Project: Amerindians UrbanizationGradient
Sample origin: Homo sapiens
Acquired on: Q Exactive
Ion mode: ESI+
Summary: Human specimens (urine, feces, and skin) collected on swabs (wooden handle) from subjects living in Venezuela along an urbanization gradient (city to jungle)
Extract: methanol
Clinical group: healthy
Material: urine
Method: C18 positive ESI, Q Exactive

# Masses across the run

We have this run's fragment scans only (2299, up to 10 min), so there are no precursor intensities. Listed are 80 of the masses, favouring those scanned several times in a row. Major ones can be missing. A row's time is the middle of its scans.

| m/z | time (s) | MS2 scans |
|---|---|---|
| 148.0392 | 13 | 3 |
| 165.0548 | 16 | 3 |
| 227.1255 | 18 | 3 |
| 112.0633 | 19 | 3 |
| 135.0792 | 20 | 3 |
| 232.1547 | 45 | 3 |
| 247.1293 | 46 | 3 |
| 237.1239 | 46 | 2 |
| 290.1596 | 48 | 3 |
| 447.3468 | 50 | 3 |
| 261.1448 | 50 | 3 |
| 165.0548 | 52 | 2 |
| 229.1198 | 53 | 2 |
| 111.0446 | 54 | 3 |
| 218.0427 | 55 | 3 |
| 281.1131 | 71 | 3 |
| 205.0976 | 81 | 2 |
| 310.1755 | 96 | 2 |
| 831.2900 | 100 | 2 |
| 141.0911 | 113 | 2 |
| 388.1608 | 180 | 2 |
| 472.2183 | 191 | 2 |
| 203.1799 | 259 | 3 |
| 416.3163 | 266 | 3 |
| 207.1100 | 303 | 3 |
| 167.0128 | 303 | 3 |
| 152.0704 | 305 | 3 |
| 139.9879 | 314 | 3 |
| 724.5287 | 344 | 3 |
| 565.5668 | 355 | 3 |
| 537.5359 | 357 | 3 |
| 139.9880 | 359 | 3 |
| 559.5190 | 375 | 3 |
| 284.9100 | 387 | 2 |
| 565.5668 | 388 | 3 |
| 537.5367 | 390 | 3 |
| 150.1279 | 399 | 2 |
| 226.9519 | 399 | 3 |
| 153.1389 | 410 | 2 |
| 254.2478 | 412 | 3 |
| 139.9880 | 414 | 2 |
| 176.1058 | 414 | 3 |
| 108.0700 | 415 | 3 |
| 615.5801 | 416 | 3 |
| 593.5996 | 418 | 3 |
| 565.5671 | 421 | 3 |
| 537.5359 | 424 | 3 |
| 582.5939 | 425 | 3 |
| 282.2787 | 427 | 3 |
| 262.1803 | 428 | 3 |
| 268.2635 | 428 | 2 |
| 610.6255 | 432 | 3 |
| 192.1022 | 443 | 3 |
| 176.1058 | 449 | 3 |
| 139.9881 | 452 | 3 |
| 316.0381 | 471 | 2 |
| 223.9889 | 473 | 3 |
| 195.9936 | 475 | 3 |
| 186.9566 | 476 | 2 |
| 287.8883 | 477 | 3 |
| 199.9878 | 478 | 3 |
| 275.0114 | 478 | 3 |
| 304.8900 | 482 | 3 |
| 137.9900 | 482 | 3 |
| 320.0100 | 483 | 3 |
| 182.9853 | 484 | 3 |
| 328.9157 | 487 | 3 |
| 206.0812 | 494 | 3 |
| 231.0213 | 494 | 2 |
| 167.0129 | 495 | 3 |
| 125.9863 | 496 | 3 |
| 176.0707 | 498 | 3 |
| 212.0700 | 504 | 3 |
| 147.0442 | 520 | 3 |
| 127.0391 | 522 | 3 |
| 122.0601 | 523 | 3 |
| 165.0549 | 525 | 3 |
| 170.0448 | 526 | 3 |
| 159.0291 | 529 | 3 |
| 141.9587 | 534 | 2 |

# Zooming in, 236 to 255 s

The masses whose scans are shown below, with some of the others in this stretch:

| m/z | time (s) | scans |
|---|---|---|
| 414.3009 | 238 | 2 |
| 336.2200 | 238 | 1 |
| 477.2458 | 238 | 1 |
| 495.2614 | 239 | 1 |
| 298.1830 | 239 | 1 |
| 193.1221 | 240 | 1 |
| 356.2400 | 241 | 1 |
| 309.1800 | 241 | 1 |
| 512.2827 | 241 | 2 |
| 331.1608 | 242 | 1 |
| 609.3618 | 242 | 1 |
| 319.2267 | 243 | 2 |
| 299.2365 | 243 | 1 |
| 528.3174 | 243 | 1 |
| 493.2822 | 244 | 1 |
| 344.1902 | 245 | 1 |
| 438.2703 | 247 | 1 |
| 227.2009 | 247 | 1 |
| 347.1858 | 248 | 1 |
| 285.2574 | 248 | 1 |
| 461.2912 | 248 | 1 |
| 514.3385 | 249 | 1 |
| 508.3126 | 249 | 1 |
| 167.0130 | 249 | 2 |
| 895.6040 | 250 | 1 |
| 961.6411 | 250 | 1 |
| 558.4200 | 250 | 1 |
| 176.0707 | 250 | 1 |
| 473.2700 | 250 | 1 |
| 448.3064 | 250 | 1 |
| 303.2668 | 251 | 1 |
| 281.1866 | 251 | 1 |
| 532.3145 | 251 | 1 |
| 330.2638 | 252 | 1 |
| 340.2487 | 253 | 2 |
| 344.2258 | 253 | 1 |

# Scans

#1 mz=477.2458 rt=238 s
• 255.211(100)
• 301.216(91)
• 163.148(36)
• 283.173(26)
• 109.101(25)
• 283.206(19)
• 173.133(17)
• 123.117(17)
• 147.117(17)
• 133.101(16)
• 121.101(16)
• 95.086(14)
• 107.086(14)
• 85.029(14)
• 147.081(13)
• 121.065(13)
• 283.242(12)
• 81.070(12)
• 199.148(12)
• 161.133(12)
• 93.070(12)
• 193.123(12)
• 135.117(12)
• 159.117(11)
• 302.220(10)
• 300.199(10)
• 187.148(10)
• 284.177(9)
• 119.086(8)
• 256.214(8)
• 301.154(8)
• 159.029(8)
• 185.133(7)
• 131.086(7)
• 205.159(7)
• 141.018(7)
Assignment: The ion is C26H37O8+. Estimated probability 0.96.
Peaks:
- 301.216 C20H29O2+
- 283.242 C21H31+
- 283.206 C20H27O+
- 255.211 C19H27+
- 205.159 C14H21O+
- 199.148 C15H19+
- 193.123 C12H17O2+
- 187.148 C14H19+
- 185.133 C14H17+
- 173.133 C13H17+
- 163.148 C12H19+
- 161.133 C12H17+
- 159.117 C12H15+
- 159.029 C6H7O5+
- 147.117 C11H15+
- 147.081 C10H11O+
- 141.018 C6H5O4+
- 135.117 C10H15+
- 133.101 C10H13+
- 131.086 C10H11+
- 123.117 C9H15+
- 121.101 C9H13+
- 121.065 C8H9O+
- 119.086 C9H11+
- 109.101 C8H13+
- 107.086 C8H11+
- 95.086 C7H11+
- 93.070 C7H9+
- 85.029 C4H5O2+
- 81.070 C6H9+

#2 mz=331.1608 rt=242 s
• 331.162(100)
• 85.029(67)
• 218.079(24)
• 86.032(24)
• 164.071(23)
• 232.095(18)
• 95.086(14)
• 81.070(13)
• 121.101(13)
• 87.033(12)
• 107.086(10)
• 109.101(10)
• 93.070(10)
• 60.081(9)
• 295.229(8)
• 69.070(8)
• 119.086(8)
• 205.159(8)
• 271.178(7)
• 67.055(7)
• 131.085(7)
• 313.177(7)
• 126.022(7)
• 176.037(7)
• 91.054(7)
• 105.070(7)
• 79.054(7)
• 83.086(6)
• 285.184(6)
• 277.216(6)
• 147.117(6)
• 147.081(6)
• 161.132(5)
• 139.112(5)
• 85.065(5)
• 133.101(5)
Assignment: Best ion formula, uncertain: C16H24N2NaO4+. This ion alone may not settle the call. Estimated probability 0.68.
Peaks:
- 331.162 C16H24N2NaO4+ (precursor)
- 232.095 C11H15NNaO3+ (loss of C5H9NO)
- 218.079 C10H13NNaO3+
- 205.159 C14H21O+
- 164.071 C9H10NO2+
- 161.132 C12H17+
- 147.117 C11H15+
- 147.081 C10H11O+
- 139.112 C9H15O+
- 133.101 C10H13+
- 131.085 C10H11+
- 121.101 C9H13+
- 119.086 C9H11+
- 109.101 C8H13+
- 107.086 C8H11+
- 105.070 C8H9+
- 95.086 C7H11+
- 93.070 C7H9+
- 91.054 C7H7+
- 85.065 C5H9O+
- 85.029 C4H5O2+
- 83.086 C6H11+
- 81.070 C6H9+
- 79.054 C6H7+
- 69.070 C5H9+
- 67.055 C5H7+
- 60.081 C3H10N+

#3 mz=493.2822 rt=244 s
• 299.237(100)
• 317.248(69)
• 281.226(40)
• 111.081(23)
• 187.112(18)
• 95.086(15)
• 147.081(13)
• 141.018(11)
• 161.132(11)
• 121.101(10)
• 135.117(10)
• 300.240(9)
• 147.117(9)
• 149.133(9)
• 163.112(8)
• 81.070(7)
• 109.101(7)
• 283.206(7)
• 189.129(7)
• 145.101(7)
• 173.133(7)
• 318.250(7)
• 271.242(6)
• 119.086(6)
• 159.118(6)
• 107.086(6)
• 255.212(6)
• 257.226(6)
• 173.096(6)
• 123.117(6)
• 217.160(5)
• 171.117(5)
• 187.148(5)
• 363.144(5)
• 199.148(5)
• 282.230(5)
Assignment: The ion is C27H41O8+. Estimated probability 0.99. Class: Steroids and steroid derivatives.
Peaks:
- 363.144 C19H23O7+
- 317.248 C21H33O2+
- 299.237 C21H31O+
- 283.206 C20H27O+
- 281.226 C21H29+
- 271.242 C20H31+
- 257.226 C19H29+
- 255.212 C19H27+
- 217.160 C15H21O+
- 199.148 C15H19+
- 189.129 C13H17O+
- 187.148 C14H19+
- 187.112 C13H15O+
- 173.133 C13H17+
- 173.096 C12H13O+
- 171.117 C13H15+
- 163.112 C11H15O+
- 161.132 C12H17+
- 159.118 C12H15+
- 149.133 C11H17+
- 147.117 C11H15+
- 147.081 C10H11O+
- 145.101 C11H13+
- 141.018 C6H5O4+
- 135.117 C10H15+
- 123.117 C9H15+
- 121.101 C9H13+
- 119.086 C9H11+
- 111.081 C7H11O+
- 109.101 C8H13+
- 107.086 C8H11+
- 95.086 C7H11+
- 81.070 C6H9+

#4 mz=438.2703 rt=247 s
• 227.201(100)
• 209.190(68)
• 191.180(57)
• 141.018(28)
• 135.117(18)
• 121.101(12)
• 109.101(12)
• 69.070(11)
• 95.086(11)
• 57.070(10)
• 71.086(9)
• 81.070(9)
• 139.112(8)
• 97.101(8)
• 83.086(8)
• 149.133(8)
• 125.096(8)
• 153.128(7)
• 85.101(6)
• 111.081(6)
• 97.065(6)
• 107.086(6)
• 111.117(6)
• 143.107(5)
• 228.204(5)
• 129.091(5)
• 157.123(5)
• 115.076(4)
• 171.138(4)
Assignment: Ion C20H40NO9+, likely [M+NH4]+ of C20H36O9; structure open. Estimated probability 0.99. Class: Fatty Acyls.
Peaks:
- 227.201 C14H27O2+
- 209.190 C14H25O+
- 191.180 C14H23+
- 171.138 C10H19O2+
- 157.123 C9H17O2+
- 153.128 C10H17O+
- 149.133 C11H17+
- 143.107 C8H15O2+
- 141.018 C6H5O4+
- 139.112 C9H15O+
- 135.117 C10H15+
- 129.091 C7H13O2+
- 125.096 C8H13O+
- 121.101 C9H13+
- 115.076 C6H11O2+
- 111.117 C8H15+
- 111.081 C7H11O+
- 109.101 C8H13+
- 107.086 C8H11+
- 97.101 C7H13+
- 97.065 C6H9O+
- 95.086 C7H11+
- 85.101 C6H13+
- 83.086 C6H11+
- 81.070 C6H9+
- 71.086 C5H11+
- 69.070 C5H9+
- 57.070 C4H9+

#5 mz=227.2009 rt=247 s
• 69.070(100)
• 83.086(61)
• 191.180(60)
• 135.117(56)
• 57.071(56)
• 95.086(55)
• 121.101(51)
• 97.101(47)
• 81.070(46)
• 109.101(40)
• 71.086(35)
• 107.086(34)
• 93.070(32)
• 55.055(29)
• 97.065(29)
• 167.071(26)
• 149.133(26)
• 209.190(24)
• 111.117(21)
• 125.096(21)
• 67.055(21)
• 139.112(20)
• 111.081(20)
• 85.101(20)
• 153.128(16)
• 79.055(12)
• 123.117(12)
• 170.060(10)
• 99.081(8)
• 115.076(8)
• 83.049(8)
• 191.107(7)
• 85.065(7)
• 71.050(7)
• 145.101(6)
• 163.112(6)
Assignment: The ion is C14H27O2+. May be an in-source fragment. Estimated probability 1.00.
Peaks:
- 209.190 C14H25O+ (loss of H2O)
- 191.180 C14H23+ (loss of 2 H2O)
- 153.128 C10H17O+ (loss of C4H10O)
- 149.133 C11H17+
- 139.112 C9H15O+ (loss of C5H12O)
- 125.096 C8H13O+
- 123.117 C9H15+
- 121.101 C9H13+
- 115.076 C6H11O2+
- 111.117 C8H15+
- 111.081 C7H11O+
- 109.101 C8H13+
- 107.086 C8H11+
- 99.081 C6H11O+
- 97.101 C7H13+
- 97.065 C6H9O+
- 95.086 C7H11+
- 93.070 C7H9+
- 85.101 C6H13+
- 85.065 C5H9O+
- 83.086 C6H11+
- 83.049 C5H7O+
- 81.070 C6H9+
- 79.055 C6H7+
- 71.086 C5H11+
- 71.050 C4H7O+
- 69.070 C5H9+
- 67.055 C5H7+
- 57.071 C4H9+
- 55.055 C4H7+

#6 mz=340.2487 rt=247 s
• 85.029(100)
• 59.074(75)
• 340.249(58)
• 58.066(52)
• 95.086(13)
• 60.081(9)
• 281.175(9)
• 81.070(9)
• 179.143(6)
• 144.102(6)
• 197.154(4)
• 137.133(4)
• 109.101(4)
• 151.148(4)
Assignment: Lipid: CAR 12:2 (C19H33NO4, [M+H]+).
Peaks:
- 340.249 C19H34NO4+ (precursor)
- 281.175 C16H25O4+ (loss of C3H9N)
- 197.154 C12H21O2+
- 179.143 C12H19O+
- 151.148 C11H19+
- 144.102 C7H14NO2+
- 137.133 C10H17+
- 109.101 C8H13+
- 95.086 C7H11+
- 85.029 C4H5O2+
- 81.070 C6H9+
- 60.081 C3H10N+
- 58.066 C3H8N+

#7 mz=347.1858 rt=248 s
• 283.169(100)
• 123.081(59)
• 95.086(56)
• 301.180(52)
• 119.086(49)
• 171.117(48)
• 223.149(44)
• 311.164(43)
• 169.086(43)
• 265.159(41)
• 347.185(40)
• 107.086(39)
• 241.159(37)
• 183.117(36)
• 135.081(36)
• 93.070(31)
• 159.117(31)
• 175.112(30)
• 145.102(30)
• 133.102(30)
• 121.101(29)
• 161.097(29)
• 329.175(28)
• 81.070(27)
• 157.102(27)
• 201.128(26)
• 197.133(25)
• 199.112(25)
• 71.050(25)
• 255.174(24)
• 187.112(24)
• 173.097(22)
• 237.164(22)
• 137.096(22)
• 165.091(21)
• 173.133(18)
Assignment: The ion is C20H27O5+. Estimated probability 1.00.
Peaks:
- 347.185 C20H27O5+ (precursor)
- 329.175 C20H25O4+ (loss of H2O)
- 311.164 C20H23O3+ (loss of 2 H2O)
- 301.180 C19H25O3+ (loss of CH2O2)
- 283.169 C19H23O2+ (loss of CH2O2 + H2O)
- 265.159 C19H21O+
- 255.174 C18H23O+ (loss of C2H4O4)
- 241.159 C17H21O+
- 237.164 C18H21+
- 223.149 C17H19+
- 201.128 C14H17O+
- 199.112 C14H15O+
- 197.133 C15H17+
- 187.112 C13H15O+
- 183.117 C14H15+
- 175.112 C12H15O+
- 173.133 C13H17+
- 173.097 C12H13O+
- 171.117 C13H15+
- 169.086 C9H13O3+
- 165.091 C10H13O2+
- 161.097 C11H13O+
- 159.117 C12H15+
- 157.102 C12H13+
- 145.102 C11H13+
- 137.096 C9H13O+
- 135.081 C9H11O+
- 133.102 C10H13+
- 123.081 C8H11O+
- 121.101 C9H13+
- 119.086 C9H11+
- 107.086 C8H11+
- 95.086 C7H11+
- 93.070 C7H9+
- 81.070 C6H9+
- 71.050 C4H7O+

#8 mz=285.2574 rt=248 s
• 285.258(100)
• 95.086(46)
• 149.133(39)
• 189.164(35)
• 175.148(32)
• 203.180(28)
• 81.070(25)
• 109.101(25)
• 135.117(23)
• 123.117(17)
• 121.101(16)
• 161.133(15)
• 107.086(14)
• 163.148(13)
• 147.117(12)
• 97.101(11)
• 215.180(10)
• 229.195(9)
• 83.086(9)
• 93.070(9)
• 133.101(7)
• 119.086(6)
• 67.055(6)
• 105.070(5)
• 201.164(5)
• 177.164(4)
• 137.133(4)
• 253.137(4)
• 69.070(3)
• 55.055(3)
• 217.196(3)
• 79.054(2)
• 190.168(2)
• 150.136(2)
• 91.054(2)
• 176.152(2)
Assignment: The ion is C21H33+. Estimated probability 1.00.
Peaks:
- 285.258 C21H33+ (precursor)
- 229.195 C17H25+ (loss of C4H8)
- 217.196 C16H25+ (loss of C5H8)
- 215.180 C16H23+ (loss of C5H10)
- 203.180 C15H23+ (loss of C6H10)
- 201.164 C15H21+ (loss of C6H12)
- 189.164 C14H21+ (loss of C7H12)
- 177.164 C13H21+
- 175.148 C13H19+
- 163.148 C12H19+
- 161.133 C12H17+
- 149.133 C11H17+
- 147.117 C11H15+
- 137.133 C10H17+
- 135.117 C10H15+
- 133.101 C10H13+
- 123.117 C9H15+
- 121.101 C9H13+
- 119.086 C9H11+
- 109.101 C8H13+
- 107.086 C8H11+
- 105.070 C8H9+
- 97.101 C7H13+
- 95.086 C7H11+
- 93.070 C7H9+
- 91.054 C7H7+
- 83.086 C6H11+
- 81.070 C6H9+
- 79.054 C6H7+
- 69.070 C5H9+
- 67.055 C5H7+
- 55.055 C4H7+
Structure candidates, most likely first:
- pregnanediol, CC(O)C1CCC2C3CCC4CC(O)CCC4(C)C3CCC12C as [M+H-2H2O]+ 46%
- 5alpha-pregnene-3beta-ol, C=CC1CCC2C3CCC4CC(O)CCC4(C)C3CCC12C as [M+H-H2O]+ 4%
- none of these 50%

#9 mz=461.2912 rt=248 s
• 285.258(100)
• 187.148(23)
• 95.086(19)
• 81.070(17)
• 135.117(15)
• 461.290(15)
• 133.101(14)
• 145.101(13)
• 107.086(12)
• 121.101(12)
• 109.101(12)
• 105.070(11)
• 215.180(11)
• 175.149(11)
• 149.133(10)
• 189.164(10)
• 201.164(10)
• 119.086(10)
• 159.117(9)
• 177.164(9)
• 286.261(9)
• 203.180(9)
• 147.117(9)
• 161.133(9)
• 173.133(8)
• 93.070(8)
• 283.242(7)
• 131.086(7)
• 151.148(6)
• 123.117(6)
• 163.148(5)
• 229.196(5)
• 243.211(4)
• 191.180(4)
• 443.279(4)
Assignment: The ion is C27H41O6+. Estimated probability 1.00.
Peaks:
- 461.290 C27H41O6+ (precursor)
- 443.279 C27H39O5+ (loss of H2O)
- 285.258 C21H33+
- 283.242 C21H31+
- 243.211 C18H27+
- 229.196 C17H25+
- 215.180 C16H23+
- 203.180 C15H23+
- 201.164 C15H21+
- 191.180 C14H23+
- 189.164 C14H21+
- 187.148 C14H19+
- 177.164 C13H21+
- 175.149 C13H19+
- 173.133 C13H17+
- 163.148 C12H19+
- 161.133 C12H17+
- 159.117 C12H15+
- 151.148 C11H19+
- 149.133 C11H17+
- 147.117 C11H15+
- 145.101 C11H13+
- 135.117 C10H15+
- 133.101 C10H13+
- 131.086 C10H11+
- 123.117 C9H15+
- 121.101 C9H13+
- 119.086 C9H11+
- 109.101 C8H13+
- 107.086 C8H11+
- 105.070 C8H9+
- 95.086 C7H11+
- 93.070 C7H9+
- 81.070 C6H9+
Structure candidates for C27H44O8 [M+H-2H2O]+, most likely first:
- Pregnanediol glucuronide, CC(O)C1CCC2C3CCC4CC(OC5OC(C(=O)O)C(O)C(O)C5O)CCC4(C)C3CCC12C 27%
- none of these 73%

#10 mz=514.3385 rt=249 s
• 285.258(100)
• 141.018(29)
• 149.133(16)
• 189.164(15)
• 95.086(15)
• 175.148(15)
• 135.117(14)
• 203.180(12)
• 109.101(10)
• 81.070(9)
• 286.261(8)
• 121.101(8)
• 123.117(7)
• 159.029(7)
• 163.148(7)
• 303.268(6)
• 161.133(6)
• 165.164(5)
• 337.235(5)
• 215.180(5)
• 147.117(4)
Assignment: [M+NH4]+ of C27H44O8; a weak lead is Pregnanediol glucuronide, CC(O)C1CCC2C3CCC4CC(OC5OC(C(=O)O)C(O)C(O)C5O)CCC4(C)C3CCC12C or something close to it. Estimated probability 0.58.
Peaks:
- 303.268 C21H35O+
- 285.258 C21H33+
- 215.180 C16H23+
- 203.180 C15H23+
- 189.164 C14H21+
- 175.148 C13H19+
- 165.164 C12H21+
- 163.148 C12H19+
- 161.133 C12H17+
- 159.029 C6H7O5+
- 149.133 C11H17+
- 147.117 C11H15+
- 141.018 C6H5O4+
- 135.117 C10H15+
- 123.117 C9H15+
- 121.101 C9H13+
- 109.101 C8H13+
- 95.086 C7H11+
- 81.070 C6H9+

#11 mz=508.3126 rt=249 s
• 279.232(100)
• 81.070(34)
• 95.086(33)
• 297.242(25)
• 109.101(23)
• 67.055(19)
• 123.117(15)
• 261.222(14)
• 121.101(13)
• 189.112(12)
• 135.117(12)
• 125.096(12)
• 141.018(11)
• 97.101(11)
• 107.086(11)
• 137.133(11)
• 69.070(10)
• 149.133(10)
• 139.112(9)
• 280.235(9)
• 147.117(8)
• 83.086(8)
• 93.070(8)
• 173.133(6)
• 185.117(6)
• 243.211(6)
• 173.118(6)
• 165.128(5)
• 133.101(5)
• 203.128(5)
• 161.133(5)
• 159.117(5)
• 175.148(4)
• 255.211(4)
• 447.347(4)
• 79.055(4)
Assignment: Ion C24H46NO10+, likely [M+NH4]+ of C24H42O10; structure open. Estimated probability 0.97.
Peaks:
- 297.242 C18H33O3+
- 279.232 C18H31O2+
- 261.222 C18H29O+
- 255.211 C19H27+
- 243.211 C18H27+
- 203.128 C10H19O4+
- 189.112 C9H17O4+
- 185.117 C10H17O3+
- 175.148 C13H19+
- 173.133 C13H17+
- 173.118 C9H17O3+
- 165.128 C11H17O+
- 161.133 C12H17+
- 159.117 C12H15+
- 149.133 C11H17+
- 147.117 C11H15+
- 141.018 C6H5O4+
- 139.112 C9H15O+
- 137.133 C10H17+
- 135.117 C10H15+
- 133.101 C10H13+
- 125.096 C8H13O+
- 123.117 C9H15+
- 121.101 C9H13+
- 109.101 C8H13+
- 107.086 C8H11+
- 97.101 C7H13+
- 95.086 C7H11+
- 93.070 C7H9+
- 83.086 C6H11+
- 81.070 C6H9+
- 79.055 C6H7+
- 69.070 C5H9+
- 67.055 C5H7+
Structure candidates for C24H42O10 [M+NH4]+, most likely first:
- 12-Hydroxy-13-O-glucuronoside-octadec-9Z-enoate, CCCCCC(O)C(CC=CCCCCCCCC(=O)O)OC1OC(C(=O)O)C(O)C(O)C1O 11%
- 12-O-Glucuronoside-13-hydroxyoctadec-9Z-enoate, CCCCCC(OC1OC(C(=O)O)C(O)C(O)C1O)C(O)CC=CCCCCCCCC(=O)O 11%
- 9-Hydroxy-10-O-glucuronoside-12Z-octadecenoate, CCCCCC=CCC(OC1OC(C(=O)O)C(O)C(O)C1O)C(O)CCCCCCCC(=O)O 6%
- 10-Hydroxy-octadec-12Z-enoate-9-glucuronide, CCCCCC=CCC(O)C(CCCCCCCC(=O)O)OC1OC(C(=O)O)C(O)C(O)C1O 4%
- none of these 68%

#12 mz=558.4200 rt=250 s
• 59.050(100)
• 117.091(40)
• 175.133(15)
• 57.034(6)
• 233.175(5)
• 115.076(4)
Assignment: [M+NH4]+ of C27H56O10: PPG (9), CC(O)COC(C)COC(C)COC(C)COC(C)COC(C)COC(C)COC(C)COC(C)CO. Estimated probability 0.97. Class: Organooxygen compounds.
Peaks:
- 233.175 C12H25O4+
- 175.133 C9H19O3+
- 117.091 C6H13O2+
- 115.076 C6H11O2+
- 59.050 C3H7O+
- 57.034 C3H5O+
Structure candidates for C27H56O10 [M+NH4]+, most likely first:
- PPG (9), CC(O)COC(C)COC(C)COC(C)COC(C)COC(C)COC(C)COC(C)COC(C)CO 97%
- none of these 3%

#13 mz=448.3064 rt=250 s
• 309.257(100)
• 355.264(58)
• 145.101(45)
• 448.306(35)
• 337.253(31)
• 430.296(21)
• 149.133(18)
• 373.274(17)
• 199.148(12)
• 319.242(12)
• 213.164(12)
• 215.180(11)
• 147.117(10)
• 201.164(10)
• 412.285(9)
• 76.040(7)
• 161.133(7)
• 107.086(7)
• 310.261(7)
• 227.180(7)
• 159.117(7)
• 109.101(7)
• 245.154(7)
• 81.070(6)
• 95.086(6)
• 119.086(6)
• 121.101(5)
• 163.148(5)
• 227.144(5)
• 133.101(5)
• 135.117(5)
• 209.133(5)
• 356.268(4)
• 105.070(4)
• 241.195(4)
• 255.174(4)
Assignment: The ion is C26H42NO5+. Estimated probability 1.00.
Peaks:
- 448.306 C26H42NO5+ (precursor)
- 430.296 C26H40NO4+ (loss of H2O)
- 412.285 C26H38NO3+ (loss of 2 H2O)
- 373.274 C24H37O3+ (loss of C2H5NO2)
- 355.264 C24H35O2+ (loss of C2H7NO3)
- 337.253 C24H33O+
- 319.242 C24H31+
- 309.257 C23H33+
- 255.174 C18H23O+
- 245.154 C16H21O2+
- 241.195 C18H25+
- 227.180 C17H23+
- 227.144 C16H19O+
- 215.180 C16H23+
- 213.164 C16H21+
- 209.133 C16H17+
- 201.164 C15H21+
- 199.148 C15H19+
- 163.148 C12H19+
- 161.133 C12H17+
- 159.117 C12H15+
- 149.133 C11H17+
- 147.117 C11H15+
- 145.101 C11H13+
- 135.117 C10H15+
- 133.101 C10H13+
- 121.101 C9H13+
- 119.086 C9H11+
- 109.101 C8H13+
- 107.086 C8H11+
- 105.070 C8H9+
- 95.086 C7H11+
- 81.070 C6H9+
- 76.040 C2H6NO2+

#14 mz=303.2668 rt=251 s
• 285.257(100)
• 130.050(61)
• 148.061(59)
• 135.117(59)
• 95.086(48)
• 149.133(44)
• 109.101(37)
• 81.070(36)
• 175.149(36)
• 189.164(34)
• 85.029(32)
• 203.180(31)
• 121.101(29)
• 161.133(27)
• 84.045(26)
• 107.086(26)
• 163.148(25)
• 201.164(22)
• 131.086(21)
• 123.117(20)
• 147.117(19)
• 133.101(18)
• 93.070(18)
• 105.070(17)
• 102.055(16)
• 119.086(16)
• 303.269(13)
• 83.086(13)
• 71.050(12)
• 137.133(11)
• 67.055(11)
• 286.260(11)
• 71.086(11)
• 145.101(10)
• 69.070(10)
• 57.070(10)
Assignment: The ion is C21H35O+. Estimated probability 1.00.
Peaks:
- 303.269 C21H35O+ (precursor)
- 285.257 C21H33+ (loss of H2O)
- 203.180 C15H23+
- 201.164 C15H21+
- 189.164 C14H21+
- 175.149 C13H19+
- 163.148 C12H19+
- 161.133 C12H17+
- 149.133 C11H17+
- 147.117 C11H15+
- 145.101 C11H13+
- 137.133 C10H17+
- 135.117 C10H15+
- 133.101 C10H13+
- 131.086 C10H11+
- 123.117 C9H15+
- 121.101 C9H13+
- 119.086 C9H11+
- 109.101 C8H13+
- 107.086 C8H11+
- 105.070 C8H9+
- 95.086 C7H11+
- 93.070 C7H9+
- 83.086 C6H11+
- 81.070 C6H9+
- 71.086 C5H11+
- 71.050 C4H7O+
- 69.070 C5H9+
- 67.055 C5H7+
- 57.070 C4H9+
Structure candidates, most likely first:
- pregnanediol, CC(O)C1CCC2C3CCC4CC(O)CCC4(C)C3CCC12C as [M+H-H2O]+ 11%
- 5alpha-Pregnan-20-one, CC(=O)C1CCC2C3CCC4CCCCC4(C)C3CCC12C as [M+H]+ 8%
- CC12CCCCC1=CCC1C2CCC2(C)C(CCO)CCC12 as [M+H]+ 6%
- 3beta-Hydroxypregn-5-ene, CCC1CCC2C3CC=C4CC(O)CCC4(C)C3CCC12C as [M+H]+ 4%
- none of these 71%

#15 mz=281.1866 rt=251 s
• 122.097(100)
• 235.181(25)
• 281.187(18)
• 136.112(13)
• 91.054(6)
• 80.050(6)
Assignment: Ion C15H25N2O3+, likely [M+H]+ of C15H24N2O3; structure open. Estimated probability 0.93. Class: Carboxylic acids and derivatives.
Peaks:
- 281.187 C15H25N2O3+ (precursor)
- 235.181 C14H23N2O+ (loss of CH2O2)
- 136.112 C9H14N+
- 122.097 C8H12N+
- 91.054 C7H7+
- 80.050 C5H6N+

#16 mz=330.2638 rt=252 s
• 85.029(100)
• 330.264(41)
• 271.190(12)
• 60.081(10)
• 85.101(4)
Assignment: Lipid: CAR 11:0 (C18H35NO4, [M+H]+).
Peaks:
- 330.264 C18H36NO4+ (precursor)
- 271.190 C15H27O4+ (loss of C3H9N)
- 85.101 C6H13+
- 85.029 C4H5O2+
- 60.081 C3H10N+

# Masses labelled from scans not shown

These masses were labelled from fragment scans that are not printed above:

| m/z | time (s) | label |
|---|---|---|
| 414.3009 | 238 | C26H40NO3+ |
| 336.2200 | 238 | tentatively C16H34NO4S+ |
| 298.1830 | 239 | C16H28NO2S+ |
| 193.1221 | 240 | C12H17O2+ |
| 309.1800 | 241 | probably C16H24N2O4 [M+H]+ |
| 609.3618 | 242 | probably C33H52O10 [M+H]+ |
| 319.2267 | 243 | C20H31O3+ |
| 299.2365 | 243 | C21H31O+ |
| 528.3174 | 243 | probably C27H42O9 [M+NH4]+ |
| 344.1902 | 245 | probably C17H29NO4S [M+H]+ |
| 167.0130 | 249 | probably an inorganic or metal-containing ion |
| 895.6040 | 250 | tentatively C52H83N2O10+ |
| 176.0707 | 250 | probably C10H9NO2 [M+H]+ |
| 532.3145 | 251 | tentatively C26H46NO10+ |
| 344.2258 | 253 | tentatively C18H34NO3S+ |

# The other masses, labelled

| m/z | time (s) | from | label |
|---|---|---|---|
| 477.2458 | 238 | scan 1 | C26H37O8+ |
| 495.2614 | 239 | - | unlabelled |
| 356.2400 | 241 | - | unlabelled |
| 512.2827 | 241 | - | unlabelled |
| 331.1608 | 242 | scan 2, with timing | probably [M+Na]+ of the molecule that gives 309.1800 (C16H24N2O4) |
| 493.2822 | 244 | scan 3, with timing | probably [M+H-H2O]+ of the molecule that gives 528.3174 (C27H42O9) |
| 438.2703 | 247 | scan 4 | probably C20H36O9 [M+NH4]+ |
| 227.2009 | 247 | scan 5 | C14H27O2+ |
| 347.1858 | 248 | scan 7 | C20H27O5+ |
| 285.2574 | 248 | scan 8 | C21H33+ |
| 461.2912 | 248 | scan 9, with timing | probably [M+H-2H2O]+ of the molecule that gives 514.3385 (tentatively Pregnanediol glucuronide or an isomer) |
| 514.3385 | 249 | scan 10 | tentatively Pregnanediol glucuronide or an isomer, C27H44O8 [M+NH4]+ |
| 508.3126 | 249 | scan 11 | probably C24H42O10 [M+NH4]+ |
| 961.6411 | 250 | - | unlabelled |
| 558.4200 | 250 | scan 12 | PPG (9), C27H56O10 [M+NH4]+, usually a lab contaminant |
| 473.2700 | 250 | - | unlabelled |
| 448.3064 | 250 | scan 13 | C26H42NO5+ |
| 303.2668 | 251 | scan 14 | C21H35O+ |
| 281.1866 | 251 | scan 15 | probably C15H24N2O3 [M+H]+ |
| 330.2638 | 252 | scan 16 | CAR 11:0, C18H35NO4 [M+H]+ |
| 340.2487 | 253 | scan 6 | CAR 12:2, C19H33NO4 [M+H]+ |

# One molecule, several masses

- At 241 s, 2 masses probably come from one molecule, C16H24N2O4: 309.1800 [M+H]+ and 331.1608 [M+Na]+.
- At 243 s, 2 masses probably come from one molecule, C27H42O9: 528.3174 [M+NH4]+ and 493.2822 [M+H-H2O]+.
- At 249 s, 2 masses probably come from one molecule, tentatively Pregnanediol glucuronide or an isomer (C27H44O8): 514.3385 [M+NH4]+ and 461.2912 [M+H-2H2O]+.